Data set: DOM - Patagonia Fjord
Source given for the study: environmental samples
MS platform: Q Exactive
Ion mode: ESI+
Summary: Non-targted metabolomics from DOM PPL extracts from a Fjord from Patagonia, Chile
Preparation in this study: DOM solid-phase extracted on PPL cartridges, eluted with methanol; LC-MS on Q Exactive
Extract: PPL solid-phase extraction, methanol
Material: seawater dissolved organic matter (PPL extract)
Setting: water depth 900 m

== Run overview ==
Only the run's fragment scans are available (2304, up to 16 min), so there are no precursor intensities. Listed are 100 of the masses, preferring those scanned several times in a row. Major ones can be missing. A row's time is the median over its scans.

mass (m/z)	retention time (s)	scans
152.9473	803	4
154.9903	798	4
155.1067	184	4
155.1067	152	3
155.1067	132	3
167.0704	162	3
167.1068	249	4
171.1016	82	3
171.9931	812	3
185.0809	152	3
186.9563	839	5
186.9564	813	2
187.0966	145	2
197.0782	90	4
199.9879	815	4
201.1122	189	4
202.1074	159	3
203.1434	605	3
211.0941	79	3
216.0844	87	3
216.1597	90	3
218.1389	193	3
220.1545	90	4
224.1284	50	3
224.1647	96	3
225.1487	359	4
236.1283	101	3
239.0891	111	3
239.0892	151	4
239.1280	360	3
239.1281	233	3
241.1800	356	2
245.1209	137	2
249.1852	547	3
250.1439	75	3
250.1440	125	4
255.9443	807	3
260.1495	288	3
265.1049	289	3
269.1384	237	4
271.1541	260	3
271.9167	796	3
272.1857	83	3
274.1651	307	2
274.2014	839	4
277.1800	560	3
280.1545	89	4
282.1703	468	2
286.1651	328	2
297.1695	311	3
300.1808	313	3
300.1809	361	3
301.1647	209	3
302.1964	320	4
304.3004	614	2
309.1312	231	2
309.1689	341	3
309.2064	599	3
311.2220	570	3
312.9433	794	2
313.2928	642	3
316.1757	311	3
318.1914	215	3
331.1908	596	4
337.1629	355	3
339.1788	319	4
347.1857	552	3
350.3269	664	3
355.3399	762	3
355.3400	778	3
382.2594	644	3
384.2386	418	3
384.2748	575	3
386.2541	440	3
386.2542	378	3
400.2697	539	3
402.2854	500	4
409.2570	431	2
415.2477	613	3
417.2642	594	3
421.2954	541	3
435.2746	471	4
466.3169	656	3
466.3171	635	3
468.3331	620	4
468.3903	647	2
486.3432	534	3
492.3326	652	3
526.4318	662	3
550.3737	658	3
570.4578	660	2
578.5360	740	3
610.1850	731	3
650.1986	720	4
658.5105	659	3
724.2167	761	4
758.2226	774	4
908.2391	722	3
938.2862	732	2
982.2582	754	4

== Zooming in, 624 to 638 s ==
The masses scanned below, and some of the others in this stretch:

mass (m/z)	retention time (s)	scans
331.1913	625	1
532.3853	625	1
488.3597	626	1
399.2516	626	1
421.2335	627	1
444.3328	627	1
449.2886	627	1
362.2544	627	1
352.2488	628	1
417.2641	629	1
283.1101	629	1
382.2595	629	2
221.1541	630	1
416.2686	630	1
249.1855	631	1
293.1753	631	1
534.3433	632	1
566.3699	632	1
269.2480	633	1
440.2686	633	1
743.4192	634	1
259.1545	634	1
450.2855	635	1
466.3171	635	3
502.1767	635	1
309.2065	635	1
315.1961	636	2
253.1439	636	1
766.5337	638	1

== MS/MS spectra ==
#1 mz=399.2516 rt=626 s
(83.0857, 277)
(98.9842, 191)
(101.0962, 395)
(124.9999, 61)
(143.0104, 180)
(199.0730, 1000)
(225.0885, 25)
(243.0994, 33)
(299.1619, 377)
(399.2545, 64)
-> [M+H]+ of Tri(butoxyethyl)phosphate (C18H39O7P); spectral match. CCCCOCCOP(=O)(OCCOCCCC)OCCOCCCC. Class: Organic acids and derivatives / Organic phosphoric acids and derivatives.
Annotated peaks: m/z 83.0857 C6H11+; m/z 98.9842 H4O4P+; m/z 101.0962 C6H13O+; m/z 124.9999 C2H6O4P+; m/z 143.0104 C2H8O5P+; m/z 199.0730 C6H16O5P+; m/z 225.0885 C8H18O5P+; m/z 243.0994 C8H20O6P+; m/z 299.1619 C12H28O6P+; m/z 399.2545 C18H40O7P+ precursor

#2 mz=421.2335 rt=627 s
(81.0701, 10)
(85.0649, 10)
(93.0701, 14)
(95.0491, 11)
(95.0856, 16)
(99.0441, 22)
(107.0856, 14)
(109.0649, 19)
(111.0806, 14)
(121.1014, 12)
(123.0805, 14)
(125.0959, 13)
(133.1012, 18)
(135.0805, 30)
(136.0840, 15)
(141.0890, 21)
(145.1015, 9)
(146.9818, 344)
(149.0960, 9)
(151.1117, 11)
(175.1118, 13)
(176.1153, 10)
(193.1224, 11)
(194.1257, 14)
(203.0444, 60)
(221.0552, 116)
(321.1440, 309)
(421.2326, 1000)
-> Comes out with scan 1, and together they fit one molecule, C18H39O7P, as [M+H]+ there and [M+Na]+ here. The ion is then C18H39NaO7P+.
Annotated peaks: m/z 93.0701 C7H9+; m/z 95.0856 C7H11+; m/z 99.0441 C5H7O2+; m/z 109.0649 C7H9O+; m/z 111.0806 C7H11O+; m/z 141.0890 C6H14NaO2+; m/z 146.9818 C2H5NaO4P+; m/z 203.0444 C6H13NaO4P+; m/z 221.0552 C6H15NaO5P+; m/z 321.1440 C12H27NaO6P+; m/z 421.2326 C18H39NaO7P+ precursor
Candidates for C18H39O7P [M+Na]+, with the chance of each: Tri(butoxyethyl)phosphate, CCCCOCCOP(=O)(OCCOCCCC)OCCOCCCC: 17%; not listed: 83%

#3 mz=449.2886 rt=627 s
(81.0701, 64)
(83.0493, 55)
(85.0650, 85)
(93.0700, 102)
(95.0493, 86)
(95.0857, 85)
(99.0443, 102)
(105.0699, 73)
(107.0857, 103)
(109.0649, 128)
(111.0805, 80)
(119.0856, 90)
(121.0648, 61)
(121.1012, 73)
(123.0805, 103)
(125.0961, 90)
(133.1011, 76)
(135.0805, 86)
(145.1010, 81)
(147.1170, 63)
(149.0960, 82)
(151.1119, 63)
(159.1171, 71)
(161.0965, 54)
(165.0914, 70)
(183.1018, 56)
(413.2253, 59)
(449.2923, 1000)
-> Best ion formula, uncertain: C26H41O6+. This ion alone may not settle the call. (p = 0.74).
Annotated peaks: m/z 81.0701 C6H9+; m/z 83.0493 C5H7O+; m/z 85.0650 C5H9O+; m/z 93.0700 C7H9+; m/z 95.0493 C6H7O+; m/z 95.0857 C7H11+; m/z 99.0443 C5H7O2+; m/z 105.0699 C8H9+; m/z 107.0857 C8H11+; m/z 109.0649 C7H9O+; m/z 111.0805 C7H11O+; m/z 119.0856 C9H11+; m/z 147.1170 C11H15+; m/z 151.1119 C10H15O+; m/z 159.1171 C12H15+; m/z 161.0965 C11H13O+; m/z 165.0914 C10H13O2+; m/z 183.1018 C10H15O3+; m/z 449.2923 C26H41O6+ precursor

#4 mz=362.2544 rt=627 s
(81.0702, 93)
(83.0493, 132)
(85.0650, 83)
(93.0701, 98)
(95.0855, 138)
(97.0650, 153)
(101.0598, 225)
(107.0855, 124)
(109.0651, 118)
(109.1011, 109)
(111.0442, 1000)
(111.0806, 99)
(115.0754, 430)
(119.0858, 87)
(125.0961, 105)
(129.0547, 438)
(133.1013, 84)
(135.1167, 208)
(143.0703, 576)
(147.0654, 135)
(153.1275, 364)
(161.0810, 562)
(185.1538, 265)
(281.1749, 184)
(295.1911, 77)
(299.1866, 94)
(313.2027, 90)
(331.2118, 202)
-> Likely formula C18H32O6 ([M+NH4]+, ion C18H36NO6+). (p = 0.98). Likely class: Fatty Acyls.
Annotated peaks: m/z 81.0702 C6H9+; m/z 83.0493 C5H7O+; m/z 85.0650 C5H9O+; m/z 93.0701 C7H9+; m/z 95.0855 C7H11+; m/z 97.0650 C6H9O+; m/z 101.0598 C5H9O2+; m/z 107.0855 C8H11+; m/z 109.0651 C7H9O+; m/z 109.1011 C8H13+; m/z 111.0442 C6H7O2+; m/z 111.0806 C7H11O+; m/z 115.0754 C6H11O2+; m/z 119.0858 C9H11+; m/z 129.0547 C6H9O3+; m/z 135.1167 C10H15+; m/z 143.0703 C7H11O3+; m/z 147.0654 C6H11O4+; m/z 153.1275 C10H17O+; m/z 161.0810 C7H13O4+; m/z 185.1538 C11H21O2+; m/z 281.1749 C16H25O4+; m/z 295.1911 C17H27O4+; m/z 331.2118 C17H31O6+ loss of CH5N

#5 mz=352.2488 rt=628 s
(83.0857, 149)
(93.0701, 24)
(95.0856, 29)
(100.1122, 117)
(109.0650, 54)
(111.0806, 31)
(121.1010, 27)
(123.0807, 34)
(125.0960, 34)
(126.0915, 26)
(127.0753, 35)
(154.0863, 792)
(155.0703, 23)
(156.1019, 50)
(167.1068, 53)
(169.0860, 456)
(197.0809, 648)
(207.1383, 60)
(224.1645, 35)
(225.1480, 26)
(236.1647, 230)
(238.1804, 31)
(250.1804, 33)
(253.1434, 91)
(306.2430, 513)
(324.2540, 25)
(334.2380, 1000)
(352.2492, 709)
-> Likely formula C20H33NO4 ([M+H]+, ion C20H34NO4+). (p = 0.85).
Annotated peaks: m/z 83.0857 C6H11+; m/z 100.1122 C6H14N+; m/z 109.0650 C7H9O+; m/z 154.0863 C8H12NO2+; m/z 156.1019 C8H14NO2+; m/z 167.1068 C10H15O2+; m/z 169.0860 C9H13O3+; m/z 197.0809 C10H13O4+; m/z 207.1383 C13H19O2+; m/z 236.1647 C14H22NO2+; m/z 253.1434 C14H21O4+ loss of C6H13N; m/z 306.2430 C19H32NO2+ loss of CH2O2; m/z 334.2380 C20H32NO3+ loss of H2O; m/z 352.2492 C20H34NO4+ precursor

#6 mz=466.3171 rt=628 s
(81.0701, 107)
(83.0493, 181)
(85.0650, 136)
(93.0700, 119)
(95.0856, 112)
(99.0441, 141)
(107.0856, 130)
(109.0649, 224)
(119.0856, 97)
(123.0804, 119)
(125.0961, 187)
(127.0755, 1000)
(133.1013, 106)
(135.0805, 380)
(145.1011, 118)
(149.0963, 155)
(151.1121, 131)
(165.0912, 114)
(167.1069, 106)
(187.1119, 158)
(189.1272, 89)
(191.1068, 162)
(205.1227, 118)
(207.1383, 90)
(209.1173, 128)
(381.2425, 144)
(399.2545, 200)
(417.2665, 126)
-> Likely formula C26H40O6 ([M+NH4]+, ion C26H44NO6+). (p = 0.99).
Annotated peaks: m/z 81.0701 C6H9+; m/z 83.0493 C5H7O+; m/z 85.0650 C5H9O+; m/z 93.0700 C7H9+; m/z 95.0856 C7H11+; m/z 99.0441 C5H7O2+; m/z 107.0856 C8H11+; m/z 109.0649 C7H9O+; m/z 119.0856 C9H11+; m/z 127.0755 C7H11O2+; m/z 151.1121 C10H15O+; m/z 165.0912 C10H13O2+; m/z 167.1069 C10H15O2+; m/z 187.1119 C13H15O+; m/z 189.1272 C13H17O+; m/z 191.1068 C12H15O2+; m/z 205.1227 C13H17O2+; m/z 207.1383 C13H19O2+; m/z 209.1173 C12H17O3+; m/z 381.2425 C25H33O3+; m/z 399.2545 C25H35O4+

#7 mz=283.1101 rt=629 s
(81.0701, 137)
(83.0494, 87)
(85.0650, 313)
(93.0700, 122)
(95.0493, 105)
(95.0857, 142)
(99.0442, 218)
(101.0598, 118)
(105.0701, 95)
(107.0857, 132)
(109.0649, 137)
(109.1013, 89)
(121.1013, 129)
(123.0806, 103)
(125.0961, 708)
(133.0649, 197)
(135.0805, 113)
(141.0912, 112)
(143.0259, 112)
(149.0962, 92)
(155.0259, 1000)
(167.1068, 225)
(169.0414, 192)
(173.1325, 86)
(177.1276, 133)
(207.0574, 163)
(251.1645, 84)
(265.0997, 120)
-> Best ion formula, uncertain: C15H20ClO3+. (p = 0.59).
Annotated peaks: m/z 81.0701 C6H9+; m/z 83.0494 C5H7O+; m/z 85.0650 C5H9O+; m/z 93.0700 C7H9+; m/z 95.0493 C6H7O+; m/z 95.0857 C7H11+; m/z 99.0442 C5H7O2+; m/z 101.0598 C5H9O2+; m/z 105.0701 C8H9+; m/z 107.0857 C8H11+; m/z 109.0649 C7H9O+; m/z 109.1013 C8H13+; m/z 133.0649 C9H9O+; m/z 141.0912 C8H13O2+; m/z 143.0259 C7H8ClO+; m/z 155.0259 C8H8ClO+; m/z 167.1068 C10H15O2+; m/z 169.0414 C9H10ClO+; m/z 173.1325 C13H17+; m/z 177.1276 C12H17O+; m/z 207.0574 C12H12ClO+ loss of C3H8O2; m/z 265.0997 C15H18ClO2+ loss of H2O

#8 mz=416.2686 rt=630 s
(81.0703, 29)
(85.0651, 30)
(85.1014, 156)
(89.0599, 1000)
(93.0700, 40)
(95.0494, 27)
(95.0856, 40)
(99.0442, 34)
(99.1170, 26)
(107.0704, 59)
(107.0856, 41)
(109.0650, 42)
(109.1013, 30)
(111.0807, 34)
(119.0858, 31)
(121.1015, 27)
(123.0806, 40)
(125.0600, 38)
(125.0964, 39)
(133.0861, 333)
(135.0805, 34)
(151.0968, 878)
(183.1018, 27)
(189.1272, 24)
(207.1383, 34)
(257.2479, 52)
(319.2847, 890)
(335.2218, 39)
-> [M+NH4]+ of C18H38O7S; a weak lead is 2-[2-(2-dodecoxyethoxy)ethoxy]ethyl hydrogen sulfate, CCCCCCCCCCCCOCCOCCOCCOS(=O)(=O)O or something close to it. (p = 0.68). Likely class: Organic sulfuric acids and derivatives.
Annotated peaks: m/z 85.1014 C6H13+; m/z 89.0599 C4H9O2+; m/z 93.0700 C7H9+; m/z 107.0704 C4H11O3+; m/z 107.0856 C8H11+; m/z 109.0650 C7H9O+; m/z 151.0968 C6H15O4+; m/z 257.2479 C16H33O2+; m/z 319.2847 C18H39O4+ loss of H3NO3S

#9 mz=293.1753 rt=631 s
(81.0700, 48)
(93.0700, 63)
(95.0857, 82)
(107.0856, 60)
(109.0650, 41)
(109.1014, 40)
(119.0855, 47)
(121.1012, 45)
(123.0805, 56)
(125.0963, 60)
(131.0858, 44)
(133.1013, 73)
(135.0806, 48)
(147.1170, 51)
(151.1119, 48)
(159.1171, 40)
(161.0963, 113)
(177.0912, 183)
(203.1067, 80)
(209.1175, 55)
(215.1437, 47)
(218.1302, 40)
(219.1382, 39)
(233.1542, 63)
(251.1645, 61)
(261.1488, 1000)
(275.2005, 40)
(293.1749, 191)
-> Likely formula C17H24O4 ([M+H]+, ion C17H25O4+). (p = 0.83).
Annotated peaks: m/z 81.0700 C6H9+; m/z 93.0700 C7H9+; m/z 95.0857 C7H11+; m/z 107.0856 C8H11+; m/z 109.0650 C7H9O+; m/z 109.1014 C8H13+; m/z 119.0855 C9H11+; m/z 131.0858 C10H11+; m/z 147.1170 C11H15+; m/z 151.1119 C10H15O+; m/z 159.1171 C12H15+; m/z 161.0963 C11H13O+; m/z 177.0912 C11H13O2+; m/z 203.1067 C13H15O2+ loss of C4H10O2; m/z 209.1175 C12H17O3+ loss of C5H8O; m/z 215.1437 C15H19O+ loss of C2H6O3; m/z 233.1542 C15H21O2+ loss of C2H4O2; m/z 251.1645 C15H23O3+ loss of C2H2O; m/z 261.1488 C16H21O3+ loss of CH4O; m/z 293.1749 C17H25O4+ precursor

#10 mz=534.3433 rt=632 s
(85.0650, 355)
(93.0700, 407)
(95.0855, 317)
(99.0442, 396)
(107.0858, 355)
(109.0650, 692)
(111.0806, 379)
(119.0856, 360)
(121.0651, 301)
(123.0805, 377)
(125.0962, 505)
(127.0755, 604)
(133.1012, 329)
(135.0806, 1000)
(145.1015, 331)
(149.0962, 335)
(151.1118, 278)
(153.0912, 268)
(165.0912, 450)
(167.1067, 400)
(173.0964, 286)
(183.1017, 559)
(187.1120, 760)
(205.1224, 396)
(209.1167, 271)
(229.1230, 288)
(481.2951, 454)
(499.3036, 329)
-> [M+NH4]+ of C30H44O7; a weak lead is Cucurbitacin D, CC(C)(O)C=CC(=O)C(C)(O)C1C(O)CC2(C)C3CC=C4C(CC(O)C(=O)C4(C)C)C3(C)C(=O)CC12C or something close to it. (p = 0.51).
Annotated peaks: m/z 85.0650 C5H9O+; m/z 93.0700 C7H9+; m/z 95.0855 C7H11+; m/z 99.0442 C5H7O2+; m/z 107.0858 C8H11+; m/z 109.0650 C7H9O+; m/z 111.0806 C7H11O+; m/z 119.0856 C9H11+; m/z 127.0755 C7H11O2+; m/z 151.1118 C10H15O+; m/z 153.0912 C9H13O2+; m/z 165.0912 C10H13O2+; m/z 167.1067 C10H15O2+; m/z 173.0964 C12H13O+; m/z 183.1017 C10H15O3+; m/z 187.1120 C13H15O+; m/z 205.1224 C13H17O2+; m/z 209.1167 C12H17O3+; m/z 229.1230 C15H17O2+; m/z 481.2951 C30H41O5+ loss of 2 H2O + NH3; m/z 499.3036 C30H43O6+ loss of H2O + NH3
Candidates for C30H44O7 [M+NH4]+, with the chance of each: Cucurbitacin D, CC(C)(O)C=CC(=O)C(C)(O)C1C(O)CC2(C)C3CC=C4C(CC(O)C(=O)C4(C)C)C3(C)C(=O)CC12C: 13%; not listed: 87%

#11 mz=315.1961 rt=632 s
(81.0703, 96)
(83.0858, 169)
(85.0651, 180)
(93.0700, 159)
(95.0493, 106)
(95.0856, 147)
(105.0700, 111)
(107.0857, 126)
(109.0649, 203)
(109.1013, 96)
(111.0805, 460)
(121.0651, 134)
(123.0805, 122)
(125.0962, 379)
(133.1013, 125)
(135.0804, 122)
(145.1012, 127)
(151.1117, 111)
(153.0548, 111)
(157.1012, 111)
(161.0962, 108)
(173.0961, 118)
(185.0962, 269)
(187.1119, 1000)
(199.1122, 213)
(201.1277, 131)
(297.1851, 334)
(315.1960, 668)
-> Ion formula C20H27O3+; adduct and structure open. (p = 1.00).
Annotated peaks: m/z 81.0703 C6H9+; m/z 83.0858 C6H11+; m/z 85.0651 C5H9O+; m/z 93.0700 C7H9+; m/z 95.0493 C6H7O+; m/z 95.0856 C7H11+; m/z 105.0700 C8H9+; m/z 107.0857 C8H11+; m/z 109.0649 C7H9O+; m/z 109.1013 C8H13+; m/z 111.0805 C7H11O+; m/z 151.1117 C10H15O+; m/z 153.0548 C8H9O3+; m/z 157.1012 C12H13+; m/z 161.0962 C11H13O+; m/z 173.0961 C12H13O+; m/z 185.0962 C13H13O+; m/z 187.1119 C13H15O+; m/z 199.1122 C14H15O+; m/z 201.1277 C14H17O+; m/z 297.1851 C20H25O2+ loss of H2O; m/z 315.1960 C20H27O3+ precursor

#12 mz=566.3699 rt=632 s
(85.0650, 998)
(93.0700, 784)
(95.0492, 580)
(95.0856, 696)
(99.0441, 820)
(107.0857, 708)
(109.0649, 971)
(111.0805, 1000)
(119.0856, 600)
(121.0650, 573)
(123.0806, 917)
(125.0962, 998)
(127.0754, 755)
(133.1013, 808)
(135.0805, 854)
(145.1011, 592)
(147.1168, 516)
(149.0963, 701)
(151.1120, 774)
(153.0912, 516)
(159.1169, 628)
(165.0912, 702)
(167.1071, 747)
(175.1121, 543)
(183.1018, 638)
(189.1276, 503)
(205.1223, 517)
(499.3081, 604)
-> Likely formula C31H48O8 ([M+NH4]+, ion C31H52NO8+). (p = 0.96).
Annotated peaks: m/z 85.0650 C5H9O+; m/z 93.0700 C7H9+; m/z 95.0492 C6H7O+; m/z 95.0856 C7H11+; m/z 99.0441 C5H7O2+; m/z 107.0857 C8H11+; m/z 109.0649 C7H9O+; m/z 111.0805 C7H11O+; m/z 119.0856 C9H11+; m/z 127.0754 C7H11O2+; m/z 147.1168 C11H15+; m/z 151.1120 C10H15O+; m/z 153.0912 C9H13O2+; m/z 159.1169 C12H15+; m/z 165.0912 C10H13O2+; m/z 167.1071 C10H15O2+; m/z 175.1121 C12H15O+; m/z 183.1018 C10H15O3+; m/z 189.1276 C13H17O+; m/z 205.1223 C13H17O2+

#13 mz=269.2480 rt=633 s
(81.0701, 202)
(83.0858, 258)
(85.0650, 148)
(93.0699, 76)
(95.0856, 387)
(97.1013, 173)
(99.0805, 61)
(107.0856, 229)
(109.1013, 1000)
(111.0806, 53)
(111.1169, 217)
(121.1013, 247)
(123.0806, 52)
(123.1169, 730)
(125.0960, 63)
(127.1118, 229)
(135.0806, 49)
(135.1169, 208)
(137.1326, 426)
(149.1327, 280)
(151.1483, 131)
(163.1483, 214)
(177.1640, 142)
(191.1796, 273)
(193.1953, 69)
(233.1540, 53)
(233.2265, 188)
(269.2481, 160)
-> Likely formula C17H32O2 ([M+H]+, ion C17H33O2+). (p = 0.83).
Annotated peaks: m/z 81.0701 C6H9+; m/z 83.0858 C6H11+; m/z 85.0650 C5H9O+; m/z 93.0699 C7H9+; m/z 95.0856 C7H11+; m/z 97.1013 C7H13+; m/z 99.0805 C6H11O+; m/z 107.0856 C8H11+; m/z 109.1013 C8H13+; m/z 111.0806 C7H11O+; m/z 111.1169 C8H15+; m/z 123.1169 C9H15+; m/z 127.1118 C8H15O+; m/z 135.1169 C10H15+; m/z 137.1326 C10H17+; m/z 151.1483 C11H19+; m/z 191.1796 C14H23+; m/z 193.1953 C14H25+ loss of C3H8O2; m/z 233.2265 C17H29+ loss of 2 H2O; m/z 269.2481 C17H33O2+ precursor

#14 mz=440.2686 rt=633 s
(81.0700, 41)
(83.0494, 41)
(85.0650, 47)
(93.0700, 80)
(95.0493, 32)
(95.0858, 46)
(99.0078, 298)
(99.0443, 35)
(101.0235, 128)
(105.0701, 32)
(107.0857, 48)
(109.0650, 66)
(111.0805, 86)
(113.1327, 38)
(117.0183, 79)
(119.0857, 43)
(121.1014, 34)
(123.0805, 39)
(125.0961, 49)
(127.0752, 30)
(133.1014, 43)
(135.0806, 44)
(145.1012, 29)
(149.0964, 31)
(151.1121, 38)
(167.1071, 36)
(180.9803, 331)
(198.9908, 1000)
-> Tentatively Docusate, CCCCC(CC)COC(=O)CC(C(=O)OCC(CC)CCCC)S(=O)(=O)O (C20H38O7S, [M+NH4]+). (p = 0.62). Likely class: Fatty Acyls.
Annotated peaks: m/z 81.0700 C6H9+; m/z 83.0494 C5H7O+; m/z 85.0650 C5H9O+; m/z 93.0700 C7H9+; m/z 95.0858 C7H11+; m/z 99.0078 C4H3O3+; m/z 101.0235 C4H5O3+; m/z 107.0857 C8H11+; m/z 109.0650 C7H9O+; m/z 111.0805 C7H11O+; m/z 117.0183 C4H5O4+; m/z 119.0857 C9H11+; m/z 180.9803 C4H5O6S+; m/z 198.9908 C4H7O7S+
Candidates for C20H38O7S [M+NH4]+, with the chance of each: Docusate, CCCCC(CC)COC(=O)CC(C(=O)OCC(CC)CCCC)S(=O)(=O)O: 62%; 1,4-di(octan-3-yloxy)-1,4-dioxobutane-2-sulfonic acid, CCCCCC(CC)OC(=O)CC(C(=O)OC(CC)CCCCC)S(=O)(=O)O: 4%; 1,4-dioctoxy-1,4-dioxobutane-2-sulfonic acid, CCCCCCCCOC(=O)CC(C(=O)OCCCCCCCC)S(=O)(=O)O: 3%; not listed: 31%

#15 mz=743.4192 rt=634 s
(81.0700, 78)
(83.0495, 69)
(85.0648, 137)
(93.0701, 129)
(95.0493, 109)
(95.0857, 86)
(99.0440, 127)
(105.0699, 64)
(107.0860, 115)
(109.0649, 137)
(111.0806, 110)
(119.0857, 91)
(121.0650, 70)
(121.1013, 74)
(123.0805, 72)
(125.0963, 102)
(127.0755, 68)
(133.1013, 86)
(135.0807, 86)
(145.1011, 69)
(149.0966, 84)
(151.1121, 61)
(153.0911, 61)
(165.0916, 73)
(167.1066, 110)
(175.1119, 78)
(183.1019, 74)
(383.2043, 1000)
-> Best ion formula, uncertain: C36H64NaO14+. This ion alone may not settle the call. (p = 0.64).
Annotated peaks: m/z 81.0700 C6H9+; m/z 83.0495 C5H7O+; m/z 85.0648 C5H9O+; m/z 93.0701 C7H9+; m/z 95.0493 C6H7O+; m/z 95.0857 C7H11+; m/z 99.0440 C5H7O2+; m/z 105.0699 C8H9+; m/z 107.0860 C8H11+; m/z 109.0649 C7H9O+; m/z 111.0806 C7H11O+; m/z 119.0857 C9H11+; m/z 127.0755 C7H11O2+; m/z 151.1121 C10H15O+; m/z 153.0911 C9H13O2+; m/z 165.0916 C10H13O2+; m/z 167.1066 C10H15O2+; m/z 175.1119 C12H15O+; m/z 183.1019 C10H15O3+; m/z 383.2043 C18H32NaO7+

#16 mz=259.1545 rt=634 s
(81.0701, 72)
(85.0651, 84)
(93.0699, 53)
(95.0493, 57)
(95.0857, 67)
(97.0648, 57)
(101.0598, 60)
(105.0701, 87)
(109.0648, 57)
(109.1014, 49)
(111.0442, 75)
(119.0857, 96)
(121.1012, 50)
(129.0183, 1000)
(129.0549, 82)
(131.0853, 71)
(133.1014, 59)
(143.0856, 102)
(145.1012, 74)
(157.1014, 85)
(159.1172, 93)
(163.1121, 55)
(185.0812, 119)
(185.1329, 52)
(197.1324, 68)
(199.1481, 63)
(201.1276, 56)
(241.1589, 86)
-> Best ion formula, uncertain: C13H23O5+. (p = 0.57).
Annotated peaks: m/z 81.0701 C6H9+; m/z 85.0651 C5H9O+; m/z 93.0699 C7H9+; m/z 95.0493 C6H7O+; m/z 95.0857 C7H11+; m/z 97.0648 C6H9O+; m/z 101.0598 C5H9O2+; m/z 105.0701 C8H9+; m/z 109.0648 C7H9O+; m/z 109.1014 C8H13+; m/z 111.0442 C6H7O2+; m/z 119.0857 C9H11+; m/z 129.0183 C5H5O4+; m/z 129.0549 C6H9O3+; m/z 131.0853 C10H11+; m/z 143.0856 C11H11+; m/z 157.1014 C12H13+; m/z 159.1172 C12H15+; m/z 163.1121 C11H15O+; m/z 185.0812 C9H13O4+ loss of C4H10O

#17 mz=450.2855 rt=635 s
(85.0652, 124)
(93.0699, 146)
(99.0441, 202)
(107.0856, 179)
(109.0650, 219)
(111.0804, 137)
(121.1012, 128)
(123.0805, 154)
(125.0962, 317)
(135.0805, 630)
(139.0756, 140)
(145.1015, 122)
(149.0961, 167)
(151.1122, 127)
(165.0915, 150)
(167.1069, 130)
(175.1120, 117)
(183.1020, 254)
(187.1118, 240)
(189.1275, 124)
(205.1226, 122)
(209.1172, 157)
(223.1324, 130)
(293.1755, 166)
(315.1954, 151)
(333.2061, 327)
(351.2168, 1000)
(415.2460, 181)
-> Likely formula C25H36O6 ([M+NH4]+, ion C25H40NO6+). (p = 0.97).
Annotated peaks: m/z 85.0652 C5H9O+; m/z 93.0699 C7H9+; m/z 99.0441 C5H7O2+; m/z 107.0856 C8H11+; m/z 109.0650 C7H9O+; m/z 111.0804 C7H11O+; m/z 139.0756 C8H11O2+; m/z 151.1122 C10H15O+; m/z 165.0915 C10H13O2+; m/z 167.1069 C10H15O2+; m/z 175.1120 C12H15O+; m/z 183.1020 C10H15O3+; m/z 187.1118 C13H15O+; m/z 189.1275 C13H17O+; m/z 205.1226 C13H17O2+; m/z 209.1172 C12H17O3+; m/z 223.1324 C13H19O3+; m/z 293.1755 C17H25O4+; m/z 315.1954 C20H27O3+; m/z 333.2061 C20H29O4+; m/z 351.2168 C20H31O5+ loss of C5H9NO

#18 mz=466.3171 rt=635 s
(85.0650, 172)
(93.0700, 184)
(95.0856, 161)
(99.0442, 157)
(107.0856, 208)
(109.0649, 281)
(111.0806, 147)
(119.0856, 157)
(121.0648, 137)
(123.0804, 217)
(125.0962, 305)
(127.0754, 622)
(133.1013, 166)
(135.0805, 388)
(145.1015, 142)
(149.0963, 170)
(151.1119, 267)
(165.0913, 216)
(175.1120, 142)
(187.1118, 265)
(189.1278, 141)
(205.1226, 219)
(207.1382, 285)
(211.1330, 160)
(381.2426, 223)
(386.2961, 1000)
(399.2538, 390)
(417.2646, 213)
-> Likely formula C26H40O6 ([M+NH4]+, ion C26H44NO6+). (p = 0.99).
Annotated peaks: m/z 85.0650 C5H9O+; m/z 93.0700 C7H9+; m/z 95.0856 C7H11+; m/z 99.0442 C5H7O2+; m/z 107.0856 C8H11+; m/z 109.0649 C7H9O+; m/z 111.0806 C7H11O+; m/z 119.0856 C9H11+; m/z 127.0754 C7H11O2+; m/z 151.1119 C10H15O+; m/z 165.0913 C10H13O2+; m/z 175.1120 C12H15O+; m/z 187.1118 C13H15O+; m/z 189.1278 C13H17O+; m/z 205.1226 C13H17O2+; m/z 207.1382 C13H19O2+; m/z 211.1330 C12H19O3+; m/z 381.2426 C25H33O3+; m/z 399.2538 C25H35O4+; m/z 417.2646 C25H37O5+

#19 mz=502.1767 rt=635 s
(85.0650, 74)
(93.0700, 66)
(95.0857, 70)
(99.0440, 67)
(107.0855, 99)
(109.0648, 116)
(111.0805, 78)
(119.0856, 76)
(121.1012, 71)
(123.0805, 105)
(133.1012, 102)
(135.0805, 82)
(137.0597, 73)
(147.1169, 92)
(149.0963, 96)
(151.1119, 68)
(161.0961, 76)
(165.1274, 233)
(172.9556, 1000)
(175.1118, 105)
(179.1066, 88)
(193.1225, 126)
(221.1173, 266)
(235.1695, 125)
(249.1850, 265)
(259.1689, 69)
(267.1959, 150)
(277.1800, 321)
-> Likely formula C24H30Cl2O6 ([M+NH4]+, ion C24H34Cl2NO6+). (p = 0.93). Likely class: Prenol lipids.
Annotated peaks: m/z 85.0650 C5H9O+; m/z 93.0700 C7H9+; m/z 95.0857 C7H11+; m/z 99.0440 C5H7O2+; m/z 107.0855 C8H11+; m/z 109.0648 C7H9O+; m/z 111.0805 C7H11O+; m/z 119.0856 C9H11+; m/z 137.0597 C8H9O2+; m/z 147.1169 C11H15+; m/z 151.1119 C10H15O+; m/z 161.0961 C11H13O+; m/z 165.1274 C11H17O+; m/z 172.9556 C7H3Cl2O+; m/z 175.1118 C12H15O+; m/z 179.1066 C11H15O2+; m/z 193.1225 C12H17O2+; m/z 221.1173 C13H17O3+; m/z 235.1695 C15H23O2+; m/z 249.1850 C16H25O2+; m/z 259.1689 C17H23O2+; m/z 267.1959 C16H27O3+; m/z 277.1800 C17H25O3+

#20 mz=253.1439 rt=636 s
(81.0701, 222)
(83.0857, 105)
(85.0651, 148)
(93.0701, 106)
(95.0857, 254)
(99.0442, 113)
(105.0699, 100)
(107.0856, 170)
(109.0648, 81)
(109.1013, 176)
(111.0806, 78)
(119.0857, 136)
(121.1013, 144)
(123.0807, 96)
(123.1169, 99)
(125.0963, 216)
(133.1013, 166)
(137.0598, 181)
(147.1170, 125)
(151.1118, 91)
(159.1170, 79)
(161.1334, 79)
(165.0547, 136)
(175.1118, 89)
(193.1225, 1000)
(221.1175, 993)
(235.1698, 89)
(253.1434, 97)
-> Ion formula C14H21O4+; adduct and structure open. A better scan would help confirm this. (p = 0.98).
Annotated peaks: m/z 81.0701 C6H9+; m/z 83.0857 C6H11+; m/z 85.0651 C5H9O+; m/z 93.0701 C7H9+; m/z 95.0857 C7H11+; m/z 99.0442 C5H7O2+; m/z 105.0699 C8H9+; m/z 107.0856 C8H11+; m/z 109.0648 C7H9O+; m/z 109.1013 C8H13+; m/z 111.0806 C7H11O+; m/z 119.0857 C9H11+; m/z 123.1169 C9H15+; m/z 137.0598 C8H9O2+; m/z 147.1170 C11H15+; m/z 151.1118 C10H15O+; m/z 159.1170 C12H15+ loss of C2H6O4; m/z 161.1334 C12H17+ loss of C2H4O4; m/z 165.0547 C9H9O3+ loss of C5H12O; m/z 175.1118 C12H15O+ loss of C2H6O3; m/z 193.1225 C12H17O2+ loss of C2H4O2; m/z 221.1175 C13H17O3+ loss of CH4O; m/z 253.1434 C14H21O4+ precursor

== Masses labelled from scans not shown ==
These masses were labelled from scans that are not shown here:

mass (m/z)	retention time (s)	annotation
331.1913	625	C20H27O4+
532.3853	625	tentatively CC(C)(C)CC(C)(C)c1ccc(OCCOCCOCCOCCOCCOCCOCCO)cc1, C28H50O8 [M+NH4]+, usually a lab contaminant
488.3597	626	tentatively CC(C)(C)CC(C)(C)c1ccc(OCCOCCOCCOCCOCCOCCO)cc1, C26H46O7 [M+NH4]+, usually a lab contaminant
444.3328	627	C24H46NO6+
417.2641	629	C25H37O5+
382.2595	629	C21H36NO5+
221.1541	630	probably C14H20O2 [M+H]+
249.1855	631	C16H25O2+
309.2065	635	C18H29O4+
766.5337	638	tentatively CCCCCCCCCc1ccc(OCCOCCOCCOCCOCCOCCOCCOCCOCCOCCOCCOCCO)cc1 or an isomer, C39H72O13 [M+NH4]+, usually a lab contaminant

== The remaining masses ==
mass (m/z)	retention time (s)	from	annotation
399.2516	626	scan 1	putatively Tri(butoxyethyl)phosphate, C18H39O7P [M+H]+, usually a lab contaminant
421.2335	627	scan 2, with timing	probably [M+Na]+ of the molecule that gives 399.2516 (putatively Tri(butoxyethyl)phosphate), usually a lab contaminant
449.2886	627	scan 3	tentatively C26H41O6+
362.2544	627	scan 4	probably C18H32O6 [M+NH4]+
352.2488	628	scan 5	probably C20H33NO4 [M+H]+
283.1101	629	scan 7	tentatively C15H20ClO3+
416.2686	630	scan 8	tentatively 2-[2-(2-dodecoxyethoxy)ethoxy]ethyl hydrogen sulfate or an isomer, C18H38O7S [M+NH4]+, usually a lab contaminant
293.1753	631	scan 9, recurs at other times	probably C17H24O4 [M+H]+ (perhaps background, or a peak's tail)
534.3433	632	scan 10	tentatively Cucurbitacin D or an isomer, C30H44O7 [M+NH4]+
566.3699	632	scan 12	probably C31H48O8 [M+NH4]+
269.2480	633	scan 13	probably C17H32O2 [M+H]+
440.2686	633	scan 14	tentatively Docusate, C20H38O7S [M+NH4]+, usually a lab contaminant
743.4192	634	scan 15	tentatively C36H64NaO14+
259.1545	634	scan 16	tentatively C13H23O5+
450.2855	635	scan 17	probably C25H36O6 [M+NH4]+
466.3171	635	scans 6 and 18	probably C26H40O6 [M+NH4]+
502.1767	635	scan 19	probably C24H30Cl2O6 [M+NH4]+
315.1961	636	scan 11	C20H27O3+
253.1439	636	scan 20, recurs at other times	probably C14H21O4+ (perhaps background, or a peak's tail)

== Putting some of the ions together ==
- At 626 s, 2 masses probably come from one molecule, putatively Tri(butoxyethyl)phosphate (C18H39O7P), usually a lab contaminant: 399.2516 [M+H]+ and 421.2335 [M+Na]+.